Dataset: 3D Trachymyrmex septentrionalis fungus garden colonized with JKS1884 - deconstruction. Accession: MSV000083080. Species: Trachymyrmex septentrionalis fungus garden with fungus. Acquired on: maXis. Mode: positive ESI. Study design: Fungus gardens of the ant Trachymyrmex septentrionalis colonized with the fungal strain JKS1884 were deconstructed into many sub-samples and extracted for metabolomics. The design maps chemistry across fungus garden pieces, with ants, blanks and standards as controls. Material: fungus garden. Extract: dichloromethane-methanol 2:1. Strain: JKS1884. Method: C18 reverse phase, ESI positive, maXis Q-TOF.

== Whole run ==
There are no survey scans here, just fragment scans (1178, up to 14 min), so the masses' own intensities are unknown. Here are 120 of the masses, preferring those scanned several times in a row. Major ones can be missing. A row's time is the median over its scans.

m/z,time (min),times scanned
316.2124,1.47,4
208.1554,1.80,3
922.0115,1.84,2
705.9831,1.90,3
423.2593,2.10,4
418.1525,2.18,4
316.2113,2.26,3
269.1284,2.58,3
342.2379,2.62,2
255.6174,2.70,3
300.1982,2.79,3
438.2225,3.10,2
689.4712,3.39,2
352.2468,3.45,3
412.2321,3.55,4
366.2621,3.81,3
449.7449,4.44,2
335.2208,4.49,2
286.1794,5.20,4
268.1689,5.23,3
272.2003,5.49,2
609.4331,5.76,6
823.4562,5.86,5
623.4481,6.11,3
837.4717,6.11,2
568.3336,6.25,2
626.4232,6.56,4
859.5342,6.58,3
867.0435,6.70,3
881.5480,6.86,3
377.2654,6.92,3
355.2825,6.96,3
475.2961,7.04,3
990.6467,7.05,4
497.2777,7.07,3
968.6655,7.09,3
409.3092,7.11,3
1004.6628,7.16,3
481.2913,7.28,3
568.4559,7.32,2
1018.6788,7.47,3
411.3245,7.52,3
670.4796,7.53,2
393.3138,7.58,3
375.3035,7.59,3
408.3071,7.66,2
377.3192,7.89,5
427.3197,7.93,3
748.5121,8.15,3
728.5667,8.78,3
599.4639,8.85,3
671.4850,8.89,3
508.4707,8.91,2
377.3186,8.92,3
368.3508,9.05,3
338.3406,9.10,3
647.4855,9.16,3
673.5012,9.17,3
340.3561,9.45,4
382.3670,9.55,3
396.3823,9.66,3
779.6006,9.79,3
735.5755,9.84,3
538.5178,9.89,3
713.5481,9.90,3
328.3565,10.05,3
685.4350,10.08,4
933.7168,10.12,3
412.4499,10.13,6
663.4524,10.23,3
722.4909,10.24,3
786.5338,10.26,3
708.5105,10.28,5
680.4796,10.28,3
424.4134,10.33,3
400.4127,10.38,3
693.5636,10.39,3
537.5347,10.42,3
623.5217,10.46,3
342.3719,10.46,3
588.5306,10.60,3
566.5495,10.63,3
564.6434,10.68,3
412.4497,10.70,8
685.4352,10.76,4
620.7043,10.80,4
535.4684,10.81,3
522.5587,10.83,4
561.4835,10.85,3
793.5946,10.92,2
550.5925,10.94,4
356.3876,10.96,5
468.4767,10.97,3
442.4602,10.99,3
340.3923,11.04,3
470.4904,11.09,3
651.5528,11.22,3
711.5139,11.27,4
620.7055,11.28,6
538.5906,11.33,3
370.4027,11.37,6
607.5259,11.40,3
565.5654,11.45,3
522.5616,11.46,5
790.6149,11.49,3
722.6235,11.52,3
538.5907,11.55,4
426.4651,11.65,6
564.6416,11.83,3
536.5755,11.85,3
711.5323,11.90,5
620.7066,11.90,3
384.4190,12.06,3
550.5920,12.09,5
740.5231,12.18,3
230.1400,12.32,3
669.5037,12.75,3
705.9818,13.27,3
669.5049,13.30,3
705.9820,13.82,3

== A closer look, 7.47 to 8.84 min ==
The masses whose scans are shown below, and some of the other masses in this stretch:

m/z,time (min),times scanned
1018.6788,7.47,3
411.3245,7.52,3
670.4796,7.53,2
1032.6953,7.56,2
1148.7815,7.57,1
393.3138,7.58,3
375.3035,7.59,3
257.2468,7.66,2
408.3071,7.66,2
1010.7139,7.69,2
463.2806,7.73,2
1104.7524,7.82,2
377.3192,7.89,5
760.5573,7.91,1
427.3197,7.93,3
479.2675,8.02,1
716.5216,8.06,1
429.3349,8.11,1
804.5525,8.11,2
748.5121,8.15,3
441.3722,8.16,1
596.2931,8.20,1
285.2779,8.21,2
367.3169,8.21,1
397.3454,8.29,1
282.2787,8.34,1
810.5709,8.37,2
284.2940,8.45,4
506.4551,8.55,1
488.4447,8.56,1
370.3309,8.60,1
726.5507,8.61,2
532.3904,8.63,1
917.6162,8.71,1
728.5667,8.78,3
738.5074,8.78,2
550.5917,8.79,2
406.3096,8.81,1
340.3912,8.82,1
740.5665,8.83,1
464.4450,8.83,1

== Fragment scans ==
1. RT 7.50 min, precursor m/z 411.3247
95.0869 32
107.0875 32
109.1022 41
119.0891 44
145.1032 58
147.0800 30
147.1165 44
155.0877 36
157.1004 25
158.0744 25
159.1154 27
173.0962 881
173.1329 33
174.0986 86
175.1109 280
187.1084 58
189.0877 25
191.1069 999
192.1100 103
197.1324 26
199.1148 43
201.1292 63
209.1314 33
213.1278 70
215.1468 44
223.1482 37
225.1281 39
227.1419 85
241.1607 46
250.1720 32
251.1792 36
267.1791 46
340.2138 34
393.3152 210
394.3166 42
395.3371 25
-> Ion formula C28H43O2+; adduct and structure open. Confidence 1.00. Likely class: Steroids and steroid derivatives.
Peak assignments:
147.1165 C11H15+
173.0962 C12H13O+
175.1109 C12H15O+
191.1069 C12H15O2+
213.1278 C15H17O+
227.1419 C16H19O+
393.3152 C28H41O+

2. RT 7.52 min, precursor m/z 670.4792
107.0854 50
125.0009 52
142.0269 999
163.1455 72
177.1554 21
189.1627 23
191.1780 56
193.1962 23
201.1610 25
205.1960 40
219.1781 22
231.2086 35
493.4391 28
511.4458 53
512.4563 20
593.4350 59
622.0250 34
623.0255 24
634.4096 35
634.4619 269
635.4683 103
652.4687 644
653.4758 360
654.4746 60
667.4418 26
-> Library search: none. Tentative formulas, best first: C35H70NNaO7P+ 0.17. Precursor loses H2O to 652.4687, 2 H2O to 634.4619.

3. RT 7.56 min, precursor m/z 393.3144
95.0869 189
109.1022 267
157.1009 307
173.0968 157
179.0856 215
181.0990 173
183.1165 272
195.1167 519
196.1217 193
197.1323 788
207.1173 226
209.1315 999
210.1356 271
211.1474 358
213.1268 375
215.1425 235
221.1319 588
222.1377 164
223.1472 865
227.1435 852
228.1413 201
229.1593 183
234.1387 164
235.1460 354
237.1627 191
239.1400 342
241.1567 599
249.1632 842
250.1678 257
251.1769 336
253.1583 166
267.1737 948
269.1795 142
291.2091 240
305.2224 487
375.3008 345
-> Tentative composition C28H41O+. Confidence 0.80.
Peak assignments:
157.1009 C12H13+
173.0968 C12H13O+
179.0856 C14H11+
183.1165 C14H15+
195.1167 C15H15+
197.1323 C15H17+
207.1173 C16H15+
209.1315 C16H17+
211.1474 C16H19+
213.1268 C15H17O+
215.1425 C15H19O+
221.1319 C17H17+
223.1472 C17H19+
227.1435 C16H19O+
229.1593 C16H21O+
237.1627 C18H21+
249.1632 C19H21+
253.1583 C18H21O+
267.1737 C19H23O+

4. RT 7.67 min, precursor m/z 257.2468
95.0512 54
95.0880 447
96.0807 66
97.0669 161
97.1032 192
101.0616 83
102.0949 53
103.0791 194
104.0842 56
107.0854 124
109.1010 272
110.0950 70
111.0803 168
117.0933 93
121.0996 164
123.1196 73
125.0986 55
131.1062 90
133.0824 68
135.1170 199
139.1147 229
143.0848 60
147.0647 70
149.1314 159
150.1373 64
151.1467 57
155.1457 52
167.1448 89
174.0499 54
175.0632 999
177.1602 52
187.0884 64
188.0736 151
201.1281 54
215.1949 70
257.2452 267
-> Ion formula C16H33O2+; adduct and structure open. Some main peaks are unassigned, so the spectrum may be mixed.

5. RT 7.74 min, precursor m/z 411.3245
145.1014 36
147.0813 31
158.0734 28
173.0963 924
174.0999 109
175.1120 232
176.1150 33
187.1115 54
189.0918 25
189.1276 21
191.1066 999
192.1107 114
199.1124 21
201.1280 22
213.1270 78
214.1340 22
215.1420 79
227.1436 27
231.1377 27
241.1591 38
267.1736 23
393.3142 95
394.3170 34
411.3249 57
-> Ion formula C28H43O2+; adduct and structure open. Confidence 1.00. Likely class: Steroids and steroid derivatives.
Peak assignments:
173.0963 C12H13O+
175.1120 C12H15O+
187.1115 C13H15O+
191.1066 C12H15O2+
213.1270 C15H17O+
215.1420 C15H19O+
393.3142 C28H41O+
411.3249 precursor

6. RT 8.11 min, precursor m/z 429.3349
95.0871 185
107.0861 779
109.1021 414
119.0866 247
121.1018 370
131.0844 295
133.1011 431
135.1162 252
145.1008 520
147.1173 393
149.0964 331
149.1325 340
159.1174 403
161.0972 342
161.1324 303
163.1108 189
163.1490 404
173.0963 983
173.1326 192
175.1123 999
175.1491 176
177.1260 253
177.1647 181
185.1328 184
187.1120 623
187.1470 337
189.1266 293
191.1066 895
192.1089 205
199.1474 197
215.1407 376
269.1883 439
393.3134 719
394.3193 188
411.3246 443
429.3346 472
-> C28H45O3+; most likely C28H44O3 as [M+H]+. No structure assigned. Confidence 0.77. Likely class: Steroids and steroid derivatives.
Peak assignments:
107.0861 C8H11+
109.1021 C8H13+
121.1018 C9H13+
133.1011 C10H13+
135.1162 C10H15+
145.1008 C11H13+
147.1173 C11H15+
149.0964 C10H13O+
149.1325 C11H17+
159.1174 C12H15+
161.1324 C12H17+
163.1108 C11H15O+
163.1490 C12H19+
173.0963 C12H13O+
173.1326 C13H17+
175.1123 C12H15O+
175.1491 C13H19+
177.1647 C13H21+
185.1328 C14H17+
187.1120 C13H15O+
189.1266 C13H17O+
191.1066 C12H15O2+
199.1474 C15H19+
393.3134 C28H41O+
411.3246 C28H43O2+
429.3346 precursor
Structure candidates for C28H44O3 [M+H]+, most likely first:
Ergosterol peroxide, CC(C)C(C)C=CC(C)C1CCC2C1(C)CCC1C23C=CC2(CC(O)CCC12C)OO3, p=0.30
CC(C)CC=CC(C)C1CCC2C1(C)CCC1C23C=CC2(CC(C)(O)CCC12C)OO3, p=0.09
CC(C)C(C)C=CC(C)C1CCC2(C)C1CCC1C3(C)CCC(O)CC34C=CC12OO4, p=0.04
something else, p=0.57

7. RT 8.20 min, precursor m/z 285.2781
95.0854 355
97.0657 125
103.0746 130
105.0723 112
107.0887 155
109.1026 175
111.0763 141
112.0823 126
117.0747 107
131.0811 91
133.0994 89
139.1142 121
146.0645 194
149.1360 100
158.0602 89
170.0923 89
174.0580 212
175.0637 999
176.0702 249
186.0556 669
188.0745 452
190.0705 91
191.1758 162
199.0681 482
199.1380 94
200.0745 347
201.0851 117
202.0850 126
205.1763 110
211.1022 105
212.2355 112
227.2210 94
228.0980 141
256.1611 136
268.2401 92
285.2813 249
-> Tentative composition C18H37O2+. Some main peaks are unassigned, so the spectrum may be mixed.

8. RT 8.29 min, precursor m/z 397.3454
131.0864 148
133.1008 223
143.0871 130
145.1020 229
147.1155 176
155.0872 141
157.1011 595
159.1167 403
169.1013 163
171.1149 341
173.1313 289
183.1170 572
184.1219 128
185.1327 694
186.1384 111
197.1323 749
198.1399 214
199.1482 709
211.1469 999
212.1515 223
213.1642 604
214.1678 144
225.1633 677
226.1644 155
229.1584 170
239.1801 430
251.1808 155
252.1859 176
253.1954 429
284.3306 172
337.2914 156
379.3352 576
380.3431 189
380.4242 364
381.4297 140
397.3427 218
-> Ion formula C28H45O+; adduct and structure open. Confidence 1.00. Likely class: Steroids and steroid derivatives.
Peak assignments:
131.0864 C10H11+
133.1008 C10H13+
145.1020 C11H13+
157.1011 C12H13+
159.1167 C12H15+
169.1013 C13H13+
183.1170 C14H15+
185.1327 C14H17+
197.1323 C15H17+
198.1399 C15H18+•
199.1482 C15H19+
211.1469 C16H19+
213.1642 C16H21+
225.1633 C17H21+
229.1584 C16H21O+
239.1801 C18H23+
252.1859 C19H24+•
253.1954 C19H25+
379.3352 C28H43+
380.3431 C28H44+•
397.3427 precursor

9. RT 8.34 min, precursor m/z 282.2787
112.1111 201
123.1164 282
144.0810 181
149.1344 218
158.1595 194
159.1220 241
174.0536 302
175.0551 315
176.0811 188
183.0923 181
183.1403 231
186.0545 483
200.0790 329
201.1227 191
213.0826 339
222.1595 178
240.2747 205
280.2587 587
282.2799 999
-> Tentative composition C18H36NO+. This scan alone may not settle the call. Some main peaks are unassigned, so the spectrum may be mixed.

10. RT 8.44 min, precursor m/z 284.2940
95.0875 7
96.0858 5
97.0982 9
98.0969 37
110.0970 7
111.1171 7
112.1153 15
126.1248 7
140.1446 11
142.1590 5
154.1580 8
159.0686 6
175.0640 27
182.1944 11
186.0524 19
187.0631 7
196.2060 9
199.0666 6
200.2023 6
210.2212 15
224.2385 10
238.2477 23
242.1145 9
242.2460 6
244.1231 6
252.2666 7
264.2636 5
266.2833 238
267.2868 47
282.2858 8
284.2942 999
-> C18H38NO+; most likely C18H37NO as [M+H]+. No structure assigned. Confidence 0.94.
Peak assignments:
98.0969 C6H12N+
210.2212 C14H28N+
224.2385 C15H30N+
266.2833 C18H36N+
284.2942 precursor
Structure candidates for C18H37NO [M+H]+, most likely first:
N-octadecylidenehydroxylamine, CCCCCCCCCCCCCCCCCC=NO, p=0.32
N-octadecan-2-ylidenehydroxylamine, CCCCCCCCCCCCCCCCC(C)=NO, p=0.13
something else, p=0.55

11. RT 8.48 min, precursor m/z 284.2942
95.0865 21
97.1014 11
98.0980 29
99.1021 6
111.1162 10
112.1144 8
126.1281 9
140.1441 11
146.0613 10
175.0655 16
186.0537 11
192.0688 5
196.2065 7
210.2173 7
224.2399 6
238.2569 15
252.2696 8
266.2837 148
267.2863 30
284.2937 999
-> C18H38NO+; most likely C18H37NO as [M+H]+. No structure assigned. Confidence 0.96.
Peak assignments:
95.0865 C7H11+
97.1014 C7H13+
111.1162 C8H15+
126.1281 C8H16N+
140.1441 C9H18N+
196.2065 C13H26N+
252.2696 C17H34N+
266.2837 C18H36N+
284.2937 precursor
Structure candidates for C18H37NO [M+H]+, most likely first:
N-octadecylidenehydroxylamine, CCCCCCCCCCCCCCCCCC=NO, p=0.32
N-octadecan-2-ylidenehydroxylamine, CCCCCCCCCCCCCCCCC(C)=NO, p=0.13
something else, p=0.55

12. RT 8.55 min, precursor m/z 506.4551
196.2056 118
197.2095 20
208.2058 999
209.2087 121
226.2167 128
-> A weak lead: Cer 32:3;O2, C32H59NO3, [M+H]+. Confidence 0.59.
Peak assignments:
196.2056 C13H26N+
208.2058 C14H26N+
226.2167 C14H28NO+

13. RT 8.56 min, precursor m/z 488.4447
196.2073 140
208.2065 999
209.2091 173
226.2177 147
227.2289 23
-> A weak lead: Cer 32:3;O2, C32H59NO3, [M+H-H2O]+. Another ion of the same compound would help confirm this. Confidence 0.53.
Peak assignments:
208.2065 C14H26N+
226.2177 C14H28NO+

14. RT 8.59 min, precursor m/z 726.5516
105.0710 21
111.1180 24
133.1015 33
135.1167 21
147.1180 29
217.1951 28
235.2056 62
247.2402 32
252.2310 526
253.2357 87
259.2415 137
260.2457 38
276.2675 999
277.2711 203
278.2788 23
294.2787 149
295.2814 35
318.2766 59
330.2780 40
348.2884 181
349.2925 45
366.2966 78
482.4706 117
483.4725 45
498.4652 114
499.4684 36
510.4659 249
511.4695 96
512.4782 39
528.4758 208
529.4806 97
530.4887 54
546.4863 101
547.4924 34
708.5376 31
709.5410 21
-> Lipid HexCer 35:3;O3 (C41H75NO9, [M+H]+); chains and positions are not fixed. Confidence 0.90.
Peak assignments:
235.2056 C16H27O+
252.2310 C16H30NO+
259.2415 C19H31+
276.2675 C19H34N+
294.2787 C19H36NO+
348.2884 C22H38NO2+
482.4706 C34H60N+
498.4652 C34H60NO+
528.4758 C35H62NO2+
546.4863 C35H64NO3+

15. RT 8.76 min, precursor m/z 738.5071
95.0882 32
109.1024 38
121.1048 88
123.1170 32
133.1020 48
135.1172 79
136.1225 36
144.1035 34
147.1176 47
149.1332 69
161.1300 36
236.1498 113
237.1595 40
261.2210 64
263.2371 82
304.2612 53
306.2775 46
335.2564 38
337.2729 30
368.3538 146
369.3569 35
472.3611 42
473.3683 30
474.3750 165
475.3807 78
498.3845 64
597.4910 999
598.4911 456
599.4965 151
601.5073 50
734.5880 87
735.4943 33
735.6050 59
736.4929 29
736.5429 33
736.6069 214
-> PE 36:5, C41H72NO8P, [M+H]+; phosphatidylethanolamine by its class-specific fragments.
Peak assignments:
133.1020 C10H13+
135.1172 C10H15+
147.1176 C11H15+
149.1332 C11H17+
236.1498 C10H22NO5+
261.2210 C18H29O+
263.2371 C18H31O+
306.2775 C20H36NO+
368.3538 C23H46NO2+
597.4910 C39H65O4+

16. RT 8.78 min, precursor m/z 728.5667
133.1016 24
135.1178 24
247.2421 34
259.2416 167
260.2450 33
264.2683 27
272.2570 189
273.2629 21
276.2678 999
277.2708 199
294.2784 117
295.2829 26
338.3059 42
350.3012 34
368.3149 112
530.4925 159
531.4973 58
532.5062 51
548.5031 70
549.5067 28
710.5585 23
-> Lipid HexCer 35:2;O3 (C41H77NO9, [M+H]+); chains and positions are not fixed. Confidence 0.96.
Peak assignments:
259.2416 C19H31+
272.2570 C16H34NO2+
276.2678 C19H34N+
294.2784 C19H36NO+
338.3059 C21H40NO2+
368.3149 C22H42NO3+
530.4925 C35H64NO2+
532.5062 C35H66NO2+
548.5031 C35H66NO3+

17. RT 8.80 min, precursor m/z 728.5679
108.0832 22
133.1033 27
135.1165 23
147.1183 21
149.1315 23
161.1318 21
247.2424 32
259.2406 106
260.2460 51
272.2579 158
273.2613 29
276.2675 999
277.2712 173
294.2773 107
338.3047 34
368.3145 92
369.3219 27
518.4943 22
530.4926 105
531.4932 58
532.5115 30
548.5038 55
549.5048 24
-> Lipid HexCer 35:2;O3 (C41H77NO9, [M+H]+); chains and positions are not fixed. Confidence 0.96.
Peak assignments:
259.2406 C19H31+
272.2579 C16H34NO2+
276.2675 C19H34N+
368.3145 C22H42NO3+
530.4926 C35H64NO2+
531.4932 C39H63+
548.5038 C35H66NO3+

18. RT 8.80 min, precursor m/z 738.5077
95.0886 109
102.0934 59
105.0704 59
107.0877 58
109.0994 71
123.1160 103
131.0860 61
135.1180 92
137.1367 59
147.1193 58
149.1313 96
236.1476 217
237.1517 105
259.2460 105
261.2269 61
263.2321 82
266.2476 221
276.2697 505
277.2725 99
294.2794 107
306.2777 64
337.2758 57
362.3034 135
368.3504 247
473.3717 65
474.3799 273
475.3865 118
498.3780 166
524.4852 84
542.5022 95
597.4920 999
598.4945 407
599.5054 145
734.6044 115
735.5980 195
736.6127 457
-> Fragments are those of a phosphatidylethanolamine. Mass fits PE 36:5, C41H72NO8P, as [M+H]+. Sum composition; the individual chains are not resolved.
Peak assignments:
105.0704 C8H9+
123.1160 C9H15+
131.0860 C10H11+
266.2476 C17H32NO+
276.2697 C19H34N+
294.2794 C19H36NO+
306.2777 C20H36NO+
368.3504 C23H46NO2+
524.4852 C36H62NO+
599.5054 C39H67O4+

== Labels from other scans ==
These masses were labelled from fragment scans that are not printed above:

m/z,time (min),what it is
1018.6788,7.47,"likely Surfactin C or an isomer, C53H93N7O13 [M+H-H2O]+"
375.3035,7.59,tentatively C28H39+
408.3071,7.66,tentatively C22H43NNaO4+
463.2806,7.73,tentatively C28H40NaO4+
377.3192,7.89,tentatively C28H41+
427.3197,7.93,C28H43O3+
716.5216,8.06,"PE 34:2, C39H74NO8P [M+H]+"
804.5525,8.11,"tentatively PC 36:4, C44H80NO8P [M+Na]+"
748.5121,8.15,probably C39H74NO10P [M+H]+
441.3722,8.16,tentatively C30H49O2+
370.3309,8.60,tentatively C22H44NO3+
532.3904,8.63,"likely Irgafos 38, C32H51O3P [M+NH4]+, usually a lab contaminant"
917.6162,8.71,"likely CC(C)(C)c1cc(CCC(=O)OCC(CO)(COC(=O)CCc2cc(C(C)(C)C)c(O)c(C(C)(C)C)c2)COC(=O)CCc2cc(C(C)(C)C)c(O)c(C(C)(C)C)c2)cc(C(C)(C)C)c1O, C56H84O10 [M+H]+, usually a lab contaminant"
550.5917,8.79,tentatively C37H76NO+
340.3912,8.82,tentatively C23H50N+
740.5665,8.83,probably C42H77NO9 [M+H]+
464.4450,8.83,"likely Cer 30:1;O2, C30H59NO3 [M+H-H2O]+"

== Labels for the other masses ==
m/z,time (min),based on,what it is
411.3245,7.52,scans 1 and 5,C28H43O2+
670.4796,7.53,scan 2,unknown
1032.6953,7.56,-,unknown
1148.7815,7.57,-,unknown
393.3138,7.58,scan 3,tentatively C28H41O+
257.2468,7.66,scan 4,probably C16H33O2+ (the spectrum may be mixed)
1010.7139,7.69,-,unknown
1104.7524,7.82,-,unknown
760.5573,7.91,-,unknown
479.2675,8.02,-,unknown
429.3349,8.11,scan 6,probably C28H44O3 [M+H]+
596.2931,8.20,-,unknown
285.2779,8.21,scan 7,tentatively C18H37O2+ (the spectrum may be mixed)
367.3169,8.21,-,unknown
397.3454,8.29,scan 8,C28H45O+
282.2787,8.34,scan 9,tentatively C18H36NO+ (the spectrum may be mixed)
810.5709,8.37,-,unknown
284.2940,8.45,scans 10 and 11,probably C18H37NO [M+H]+
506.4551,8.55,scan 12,"tentatively Cer 32:3;O2, C32H59NO3 [M+H]+"
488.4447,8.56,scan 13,"tentatively Cer 32:3;O2, C32H59NO3 [M+H-H2O]+"
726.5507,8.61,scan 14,"HexCer 35:3;O3, C41H75NO9 [M+H]+"
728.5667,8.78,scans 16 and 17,"HexCer 35:2;O3, C41H77NO9 [M+H]+"
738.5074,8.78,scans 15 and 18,"PE 36:5, C41H72NO8P [M+H]+"
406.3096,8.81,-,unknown